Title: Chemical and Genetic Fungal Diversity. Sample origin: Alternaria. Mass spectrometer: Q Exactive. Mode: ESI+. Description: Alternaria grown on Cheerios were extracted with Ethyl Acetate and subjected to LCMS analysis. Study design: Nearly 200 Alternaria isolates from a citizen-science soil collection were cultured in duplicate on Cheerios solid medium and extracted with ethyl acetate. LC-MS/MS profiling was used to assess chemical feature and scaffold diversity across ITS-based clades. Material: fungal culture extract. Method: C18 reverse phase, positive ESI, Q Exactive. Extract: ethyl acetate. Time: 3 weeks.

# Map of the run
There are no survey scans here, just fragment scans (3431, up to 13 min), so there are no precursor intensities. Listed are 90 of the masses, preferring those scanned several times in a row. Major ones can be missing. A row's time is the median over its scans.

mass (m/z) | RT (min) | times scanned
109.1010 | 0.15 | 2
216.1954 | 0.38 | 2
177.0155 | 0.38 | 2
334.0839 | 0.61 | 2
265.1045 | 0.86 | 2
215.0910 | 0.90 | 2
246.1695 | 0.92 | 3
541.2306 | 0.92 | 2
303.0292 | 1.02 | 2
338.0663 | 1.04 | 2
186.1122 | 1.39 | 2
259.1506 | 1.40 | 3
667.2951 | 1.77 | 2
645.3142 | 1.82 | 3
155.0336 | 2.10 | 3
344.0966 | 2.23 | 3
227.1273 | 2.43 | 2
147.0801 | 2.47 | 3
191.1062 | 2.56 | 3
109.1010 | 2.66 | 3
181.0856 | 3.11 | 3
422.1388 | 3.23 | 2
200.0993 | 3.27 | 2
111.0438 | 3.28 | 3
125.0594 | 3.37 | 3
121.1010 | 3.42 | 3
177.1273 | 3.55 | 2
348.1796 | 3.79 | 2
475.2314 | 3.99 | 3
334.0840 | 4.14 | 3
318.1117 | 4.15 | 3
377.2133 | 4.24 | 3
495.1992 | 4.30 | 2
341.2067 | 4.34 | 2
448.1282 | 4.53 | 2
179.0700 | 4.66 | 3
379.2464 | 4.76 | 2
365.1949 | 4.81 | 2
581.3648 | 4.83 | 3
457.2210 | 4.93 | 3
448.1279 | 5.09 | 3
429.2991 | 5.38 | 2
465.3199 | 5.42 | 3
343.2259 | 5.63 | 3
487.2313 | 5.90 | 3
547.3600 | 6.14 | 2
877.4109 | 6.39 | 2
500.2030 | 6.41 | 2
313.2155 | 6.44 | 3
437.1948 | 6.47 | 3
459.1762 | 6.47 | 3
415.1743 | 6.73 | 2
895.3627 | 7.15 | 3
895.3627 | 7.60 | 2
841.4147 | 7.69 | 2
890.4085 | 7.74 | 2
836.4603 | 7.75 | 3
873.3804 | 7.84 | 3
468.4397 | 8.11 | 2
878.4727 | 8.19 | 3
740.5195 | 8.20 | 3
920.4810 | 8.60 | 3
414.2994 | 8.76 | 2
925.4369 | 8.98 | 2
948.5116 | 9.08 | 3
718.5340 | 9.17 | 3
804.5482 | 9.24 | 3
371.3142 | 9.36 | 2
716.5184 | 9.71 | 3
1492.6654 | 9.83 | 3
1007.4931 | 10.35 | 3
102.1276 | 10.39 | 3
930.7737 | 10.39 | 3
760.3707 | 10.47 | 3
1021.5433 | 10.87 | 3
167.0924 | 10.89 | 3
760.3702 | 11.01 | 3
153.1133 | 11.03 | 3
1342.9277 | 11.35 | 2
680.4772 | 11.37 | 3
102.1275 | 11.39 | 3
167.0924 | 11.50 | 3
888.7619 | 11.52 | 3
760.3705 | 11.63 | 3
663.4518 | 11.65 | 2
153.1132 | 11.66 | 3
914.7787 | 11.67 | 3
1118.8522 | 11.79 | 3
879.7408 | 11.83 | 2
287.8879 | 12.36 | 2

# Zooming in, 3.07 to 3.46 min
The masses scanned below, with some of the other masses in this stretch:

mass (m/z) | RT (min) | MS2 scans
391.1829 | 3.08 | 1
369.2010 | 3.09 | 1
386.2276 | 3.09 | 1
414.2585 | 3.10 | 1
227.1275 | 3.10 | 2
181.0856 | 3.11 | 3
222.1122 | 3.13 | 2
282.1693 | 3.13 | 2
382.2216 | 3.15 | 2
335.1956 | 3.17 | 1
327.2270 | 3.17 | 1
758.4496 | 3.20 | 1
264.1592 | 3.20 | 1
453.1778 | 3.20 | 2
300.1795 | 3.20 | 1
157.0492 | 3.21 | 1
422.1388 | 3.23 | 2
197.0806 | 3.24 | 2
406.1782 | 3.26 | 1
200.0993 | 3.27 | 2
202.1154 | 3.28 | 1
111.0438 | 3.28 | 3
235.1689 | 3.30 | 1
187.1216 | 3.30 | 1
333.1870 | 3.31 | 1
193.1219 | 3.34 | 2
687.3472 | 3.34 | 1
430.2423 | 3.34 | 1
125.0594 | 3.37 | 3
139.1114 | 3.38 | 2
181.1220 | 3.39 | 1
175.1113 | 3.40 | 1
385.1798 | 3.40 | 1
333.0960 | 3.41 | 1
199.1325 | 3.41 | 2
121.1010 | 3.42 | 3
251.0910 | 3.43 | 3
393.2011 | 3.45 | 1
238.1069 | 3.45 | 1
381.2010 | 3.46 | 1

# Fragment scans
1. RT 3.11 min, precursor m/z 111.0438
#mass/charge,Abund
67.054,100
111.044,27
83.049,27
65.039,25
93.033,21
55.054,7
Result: Composition C6H7O2+; not identified further. Confidence 1.00.
Assigned peaks:
- 55.054 C4H7+ (C2O2 lost)
- 65.039 C5H5+ (CH2O2 lost)
- 67.054 C5H7+ (CO2 lost)
- 83.049 C5H7O+ (CO lost)
- 93.033 C6H5O+ (H2O lost)
- 111.044 precursor

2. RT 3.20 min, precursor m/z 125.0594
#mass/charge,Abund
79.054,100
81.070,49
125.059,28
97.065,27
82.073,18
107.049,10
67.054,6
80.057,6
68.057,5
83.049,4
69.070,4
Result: Composition C7H9O2+; not identified further. Confidence 0.99.
Assigned peaks:
- 67.054 C5H7+ (C2H2O2 lost)
- 69.070 C5H9+ (C2O2 lost)
- 79.054 C6H7+ (CH2O2 lost)
- 81.070 C6H9+ (CO2 lost)
- 83.049 C5H7O+ (C2H2O lost)
- 97.065 C6H9O+ (CO lost)
- 107.049 C7H7O+ (H2O lost)
- 125.059 precursor

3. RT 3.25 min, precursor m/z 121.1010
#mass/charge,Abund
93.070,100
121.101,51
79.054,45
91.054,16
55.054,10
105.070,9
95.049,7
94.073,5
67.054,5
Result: Composition C9H13+; not identified further. Confidence 1.00.
Assigned peaks:
- 55.054 C4H7+ (C5H6 lost)
- 67.054 C5H7+ (C4H6 lost)
- 79.054 C6H7+ (C3H6 lost)
- 91.054 C7H7+ (C2H6 lost)
- 93.070 C7H9+ (C2H4 lost)
- 105.070 C8H9+ (CH4 lost)

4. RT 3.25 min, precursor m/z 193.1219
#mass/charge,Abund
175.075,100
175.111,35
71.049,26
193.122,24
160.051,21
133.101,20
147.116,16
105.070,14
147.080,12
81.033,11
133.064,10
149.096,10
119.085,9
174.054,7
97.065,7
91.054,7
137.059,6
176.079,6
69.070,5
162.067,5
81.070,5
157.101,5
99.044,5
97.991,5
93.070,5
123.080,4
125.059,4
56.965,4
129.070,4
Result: Composition C12H17O2+; not identified further. Confidence 1.00.
Assigned peaks:
- 69.070 C5H9+
- 71.049 C4H7O+
- 81.033 C5H5O+
- 81.070 C6H9+
- 91.054 C7H7+
- 93.070 C7H9+
- 97.065 C6H9O+ (C6H8O lost)
- 99.044 C5H7O2+ (C7H10 lost)
- 105.070 C8H9+ (C4H8O2 lost)
- 119.085 C9H11+ (C3H6O2 lost)
- 123.080 C8H11O+ (C4H6O lost)
- 125.059 C7H9O2+ (C5H8 lost)
- 129.070 C10H9+
- 133.064 C9H9O+ (C3H8O lost)
- 133.101 C10H13+ (C2H4O2 lost)
- 137.059 C8H9O2+ (C4H8 lost)
- 147.080 C10H11O+ (C2H6O lost)
- 147.116 C11H15+ (CH2O2 lost)
- 149.096 C10H13O+ (C2H4O lost)
- 157.101 C12H13+ (2 H2O lost)
- 175.111 C12H15O+ (H2O lost)
- 193.122 precursor

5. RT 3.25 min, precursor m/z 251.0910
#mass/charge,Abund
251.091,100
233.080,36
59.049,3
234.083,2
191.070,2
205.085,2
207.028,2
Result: [M+H]+ of C13H14O5, probably Citrinin, CC1=C2C(=COC(C)C2C)C(=O)C(C(=O)O)=C1O. Confidence 0.81.
Chance of each structure for C13H14O5 [M+H]+:
- 0.81 Citrinin, CC1=C2C(=COC(C)C2C)C(=O)C(C(=O)O)=C1O
- 0.19 other
Assigned peaks:
- 59.049 C3H7O+
- 191.070 C11H11O3+ (C2H4O2 lost)
- 205.085 C12H13O3+ (CH2O2 lost)
- 207.028 C10H7O5+ (C3H8 lost)
- 233.080 C13H13O4+ (H2O lost)
- 251.091 precursor

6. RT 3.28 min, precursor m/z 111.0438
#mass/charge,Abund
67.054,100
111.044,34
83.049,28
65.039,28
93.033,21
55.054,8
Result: Composition C6H7O2+; not identified further. Confidence 1.00.
Assigned peaks:
- 55.054 C4H7+ (C2O2 lost)
- 65.039 C5H5+ (CH2O2 lost)
- 67.054 C5H7+ (CO2 lost)
- 83.049 C5H7O+ (CO lost)
- 93.033 C6H5O+ (H2O lost)
- 111.044 precursor

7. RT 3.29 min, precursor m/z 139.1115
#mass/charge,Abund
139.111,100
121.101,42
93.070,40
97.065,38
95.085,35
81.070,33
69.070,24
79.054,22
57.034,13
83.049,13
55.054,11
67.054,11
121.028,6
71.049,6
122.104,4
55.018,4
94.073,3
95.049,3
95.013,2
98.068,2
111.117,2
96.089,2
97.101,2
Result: Composition C9H15O+; not identified further. Confidence 1.00.
Assigned peaks:
- 55.018 C3H3O+ (C6H12 lost)
- 55.054 C4H7+ (C5H8O lost)
- 57.034 C3H5O+ (C6H10 lost)
- 67.054 C5H7+ (C4H8O lost)
- 69.070 C5H9+ (C4H6O lost)
- 71.049 C4H7O+ (C5H8 lost)
- 79.054 C6H7+ (C3H8O lost)
- 81.070 C6H9+ (C3H6O lost)
- 83.049 C5H7O+ (C4H8 lost)
- 93.070 C7H9+ (C2H6O lost)
- 95.049 C6H7O+ (C3H8 lost)
- 95.085 C7H11+ (C2H4O lost)
- 97.065 C6H9O+ (C3H6 lost)
- 97.101 C7H13+ (C2H2O lost)
- 111.117 C8H15+ (CO lost)
- 139.111 precursor

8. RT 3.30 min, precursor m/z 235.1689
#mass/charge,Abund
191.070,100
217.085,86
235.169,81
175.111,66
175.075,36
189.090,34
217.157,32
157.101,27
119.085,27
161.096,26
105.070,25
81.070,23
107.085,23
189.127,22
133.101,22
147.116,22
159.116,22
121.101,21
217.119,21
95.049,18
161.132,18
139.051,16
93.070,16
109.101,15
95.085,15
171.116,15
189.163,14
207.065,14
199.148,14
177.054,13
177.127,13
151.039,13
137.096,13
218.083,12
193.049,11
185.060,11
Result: Composition C15H23O2+; not identified further. Confidence 1.00.
Chance of each structure for C15H22O2 [M+H]+:
- 0.11 Valerenic acid, CC(=CC1CCC(C)C2CCC(C)=C12)C(=O)O
- 0.89 other
Assigned peaks:
- 81.070 C6H9+
- 93.070 C7H9+
- 95.049 C6H7O+
- 95.085 C7H11+
- 105.070 C8H9+
- 107.085 C8H11+
- 109.101 C8H13+
- 119.085 C9H11+
- 133.101 C10H13+
- 137.096 C9H13O+ (C6H10O lost)
- 147.116 C11H15+ (C4H8O2 lost)
- 157.101 C12H13+
- 159.116 C12H15+ (C3H8O2 lost)
- 161.096 C11H13O+ (C4H10O lost)
- 161.132 C12H17+ (C3H6O2 lost)
- 171.116 C13H15+
- 175.111 C12H15O+ (C3H8O lost)
- 177.127 C12H17O+ (C3H6O lost)
- 189.127 C13H17O+ (C2H6O lost)
- 189.163 C14H21+ (CH2O2 lost)
- 199.148 C15H19+ (2 H2O lost)
- 217.157 C15H21O+ (H2O lost)
- 235.169 precursor

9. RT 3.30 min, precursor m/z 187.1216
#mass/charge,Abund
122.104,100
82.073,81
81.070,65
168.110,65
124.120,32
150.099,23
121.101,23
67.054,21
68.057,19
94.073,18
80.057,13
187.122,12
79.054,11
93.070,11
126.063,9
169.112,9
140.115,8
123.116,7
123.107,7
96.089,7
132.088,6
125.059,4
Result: Small ions: 123.116 C9H15+, 93.070 C7H9+, 81.070 C6H9+, 79.054 C6H7+, 67.054 C5H7+.

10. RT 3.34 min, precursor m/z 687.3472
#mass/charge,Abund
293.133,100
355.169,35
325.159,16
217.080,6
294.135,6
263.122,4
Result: Tentatively COCN(COC)c1nc(NCO)nc(N(COC)COC)n1 or a related isomer (C12H24N6O5, [2M+Na]+). This ion alone may not settle the call. Confidence 0.51.
Assigned peaks:
- 217.080 C7H10N6NaO+

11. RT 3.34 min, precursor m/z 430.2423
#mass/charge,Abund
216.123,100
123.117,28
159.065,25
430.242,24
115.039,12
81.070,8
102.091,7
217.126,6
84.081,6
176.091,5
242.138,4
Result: [M+H]+ of C21H35NO8, probably COC(=O)CCC(=O)OCCN1C(C)(C)CC(OC(=O)CCC(=O)OC)CC1(C)C. Confidence 0.78. Likely class: Carboxylic acids and derivatives.
Chance of each structure for C21H35NO8 [M+H]+:
- 0.78 COC(=O)CCC(=O)OCCN1C(C)(C)CC(OC(=O)CCC(=O)OC)CC1(C)C
- 0.22 other
Assigned peaks:
- 81.070 C6H9+
- 84.081 C5H10N+ tetrahydropyridinium (piperidine type)
- 102.091 C5H12NO+
- 115.039 C5H7O3+
- 123.117 C9H15+
- 159.065 C7H11O4+
- 176.091 C7H14NO4+
- 216.123 C10H18NO4+
- 242.138 C12H20NO4+
- 430.242 precursor

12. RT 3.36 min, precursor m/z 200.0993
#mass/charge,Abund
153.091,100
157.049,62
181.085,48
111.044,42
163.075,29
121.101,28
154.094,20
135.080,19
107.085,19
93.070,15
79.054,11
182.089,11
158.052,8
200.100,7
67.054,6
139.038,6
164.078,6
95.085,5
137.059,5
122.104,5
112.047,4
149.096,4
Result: Likely formula C10H14O4 ([M+H]+, ion C10H15O4+). What was isolated is the M+1 isotope of that ion. Confidence 0.92.

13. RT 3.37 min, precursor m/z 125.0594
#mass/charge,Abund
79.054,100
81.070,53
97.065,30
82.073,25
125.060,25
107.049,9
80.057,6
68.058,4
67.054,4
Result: Composition C7H9O2+; not identified further. Confidence 0.99.
Assigned peaks:
- 67.054 C5H7+ (C2H2O2 lost)
- 79.054 C6H7+ (CH2O2 lost)
- 81.070 C6H9+ (CO2 lost)
- 97.065 C6H9O+ (CO lost)
- 107.049 C7H7O+ (H2O lost)
- 125.060 precursor

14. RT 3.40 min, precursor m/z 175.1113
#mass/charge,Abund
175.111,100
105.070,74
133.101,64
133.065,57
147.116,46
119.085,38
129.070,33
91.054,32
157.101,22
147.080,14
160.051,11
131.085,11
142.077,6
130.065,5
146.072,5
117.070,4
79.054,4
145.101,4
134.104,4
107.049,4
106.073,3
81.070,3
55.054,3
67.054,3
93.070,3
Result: Composition C12H15O+; not identified further. Confidence 1.00.
Assigned peaks:
- 55.054 C4H7+
- 67.054 C5H7+
- 79.054 C6H7+ (C6H8O lost)
- 81.070 C6H9+ (C6H6O lost)
- 91.054 C7H7+ (C5H8O lost)
- 93.070 C7H9+ (C5H6O lost)
- 105.070 C8H9+ (C4H6O lost)
- 107.049 C7H7O+ (C5H8 lost)
- 117.070 C9H9+ (C3H6O lost)
- 119.085 C9H11+ (C3H4O lost)
- 129.070 C10H9+ (C2H6O lost)
- 131.085 C10H11+ (C2H4O lost)
- 133.065 C9H9O+ (C3H6 lost)
- 133.101 C10H13+ (C2H2O lost)
- 145.101 C11H13+ (CH2O lost)
- 147.080 C10H11O+ (C2H4 lost)
- 147.116 C11H15+ (CO lost)
- 157.101 C12H13+ (H2O lost)
- 175.111 precursor

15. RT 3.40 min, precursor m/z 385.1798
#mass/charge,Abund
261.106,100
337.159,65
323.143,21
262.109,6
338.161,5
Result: Ion formula probably C13H26N6NaO6+. Confidence 0.67.
Chance of each structure for C13H26N6O6 [M+Na]+:
- 0.32 COCN(COC)c1nc(N(CO)CO)nc(N(COC)COC)n1
- 0.12 COCN(CO)c1nc(N(CO)COC)nc(N(COC)COC)n1
- 0.56 other
Assigned peaks:
- 261.106 C8H15N5O5+•
- 323.143 C11H20N6NaO4+ (C2H6O2 lost)
- 337.159 C12H22N6NaO4+ (CH4O2 lost)

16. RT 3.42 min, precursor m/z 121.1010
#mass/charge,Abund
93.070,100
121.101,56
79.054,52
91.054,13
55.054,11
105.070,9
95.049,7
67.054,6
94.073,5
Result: Composition C9H13+; not identified further. Confidence 1.00.
Assigned peaks:
- 55.054 C4H7+ (C5H6 lost)
- 67.054 C5H7+ (C4H6 lost)
- 79.054 C6H7+ (C3H6 lost)
- 91.054 C7H7+ (C2H6 lost)
- 93.070 C7H9+ (C2H4 lost)
- 105.070 C8H9+ (CH4 lost)

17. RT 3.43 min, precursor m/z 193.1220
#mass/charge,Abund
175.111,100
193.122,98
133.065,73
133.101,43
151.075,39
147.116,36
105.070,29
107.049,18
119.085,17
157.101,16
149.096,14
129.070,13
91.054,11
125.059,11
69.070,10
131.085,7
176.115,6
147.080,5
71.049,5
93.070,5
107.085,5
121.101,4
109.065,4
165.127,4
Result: Composition C12H17O2+; not identified further. Confidence 1.00.
Assigned peaks:
- 69.070 C5H9+
- 71.049 C4H7O+
- 91.054 C7H7+
- 93.070 C7H9+
- 105.070 C8H9+ (C4H8O2 lost)
- 107.049 C7H7O+ (C5H10O lost)
- 107.085 C8H11+ (C4H6O2 lost)
- 109.065 C7H9O+ (C5H8O lost)
- 119.085 C9H11+ (C3H6O2 lost)
- 125.059 C7H9O2+ (C5H8 lost)
- 129.070 C10H9+
- 131.085 C10H11+ (C2H6O2 lost)
- 133.065 C9H9O+ (C3H8O lost)
- 133.101 C10H13+ (C2H4O2 lost)
- 147.080 C10H11O+ (C2H6O lost)
- 147.116 C11H15+ (CH2O2 lost)
- 149.096 C10H13O+ (C2H4O lost)
- 151.075 C9H11O2+ (C3H6 lost)
- 157.101 C12H13+ (2 H2O lost)
- 165.127 C11H17O+ (CO lost)
- 175.111 C12H15O+ (H2O lost)
- 193.122 precursor

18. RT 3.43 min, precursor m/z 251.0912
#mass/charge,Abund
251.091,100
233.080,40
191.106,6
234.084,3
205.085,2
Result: [M+H]+ of C13H14O5: Citrinin, CC1=C2C(=COC(C)C2C)C(=O)C(C(=O)O)=C1O. Confidence 1.00.
Chance of each structure for C13H14O5 [M+H]+:
- 1.00 Citrinin, CC1=C2C(=COC(C)C2C)C(=O)C(C(=O)O)=C1O
- 0.00 other
Assigned peaks:
- 205.085 C12H13O3+ (CH2O2 lost)
- 233.080 C13H13O4+ (H2O lost)
- 251.091 precursor

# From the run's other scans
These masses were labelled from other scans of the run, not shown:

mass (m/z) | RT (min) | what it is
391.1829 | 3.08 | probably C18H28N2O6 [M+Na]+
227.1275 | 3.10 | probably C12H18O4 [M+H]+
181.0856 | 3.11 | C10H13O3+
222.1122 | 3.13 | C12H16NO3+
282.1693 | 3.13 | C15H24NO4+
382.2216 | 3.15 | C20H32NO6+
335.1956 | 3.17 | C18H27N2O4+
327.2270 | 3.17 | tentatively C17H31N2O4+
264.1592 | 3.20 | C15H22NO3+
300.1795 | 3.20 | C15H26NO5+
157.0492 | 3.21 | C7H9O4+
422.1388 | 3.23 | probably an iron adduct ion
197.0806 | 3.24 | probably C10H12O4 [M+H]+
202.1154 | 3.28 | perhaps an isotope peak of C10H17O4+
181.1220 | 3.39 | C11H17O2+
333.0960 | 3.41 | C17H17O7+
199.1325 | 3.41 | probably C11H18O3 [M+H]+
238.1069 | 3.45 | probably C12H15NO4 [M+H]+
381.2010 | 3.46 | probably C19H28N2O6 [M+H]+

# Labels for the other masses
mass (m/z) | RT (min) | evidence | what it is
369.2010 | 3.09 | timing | probably [M+H]+ of the molecule that gives 391.1829 (C18H28N2O6)
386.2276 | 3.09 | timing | probably [M+NH4]+ of the molecule that gives 391.1829 (C18H28N2O6)
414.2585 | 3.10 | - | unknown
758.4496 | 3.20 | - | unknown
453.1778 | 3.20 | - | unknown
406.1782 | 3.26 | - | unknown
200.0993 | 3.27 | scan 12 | perhaps an isotope peak of C10H15O4+
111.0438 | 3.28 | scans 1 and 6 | C6H7O2+
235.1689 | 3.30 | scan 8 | C15H23O2+
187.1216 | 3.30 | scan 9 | unknown
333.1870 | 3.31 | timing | probably [M+H]+ of the molecule that gives 687.3472 (tentatively COCN(COC)c1nc(NCO)nc(N(COC)COC)n1 or an isomer), usually a lab contaminant
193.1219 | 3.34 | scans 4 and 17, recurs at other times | C12H17O2+ (perhaps background, or a peak's tail)
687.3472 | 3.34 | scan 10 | tentatively COCN(COC)c1nc(NCO)nc(N(COC)COC)n1 or an isomer, C12H24N6O5 [2M+Na]+, usually a lab contaminant
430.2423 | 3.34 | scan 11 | likely COC(=O)CCC(=O)OCCN1C(C)(C)CC(OC(=O)CCC(=O)OC)CC1(C)C, C21H35NO8 [M+H]+, usually a lab contaminant
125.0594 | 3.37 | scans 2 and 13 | C7H9O2+
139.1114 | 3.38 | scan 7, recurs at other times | C9H15O+ (perhaps background, or a peak's tail)
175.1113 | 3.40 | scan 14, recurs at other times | C12H15O+ (perhaps background, or a peak's tail)
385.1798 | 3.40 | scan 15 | tentatively C13H26N6NaO6+
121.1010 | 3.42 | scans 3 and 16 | C9H13+
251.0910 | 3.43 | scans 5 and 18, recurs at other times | likely Citrinin, C13H14O5 [M+H]+ (perhaps background, or a peak's tail)
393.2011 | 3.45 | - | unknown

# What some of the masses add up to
- At 3.08 min, 3 masses probably come from one molecule, C18H28N2O6: 391.1829 [M+Na]+, 369.2010 [M+H]+ and 386.2276 [M+NH4]+.
- At 3.34 min, 2 masses probably come from one molecule, tentatively COCN(COC)c1nc(NCO)nc(N(COC)COC)n1 or an isomer (C12H24N6O5), usually a lab contaminant: 687.3472 [2M+Na]+ and 333.1870 [M+H]+.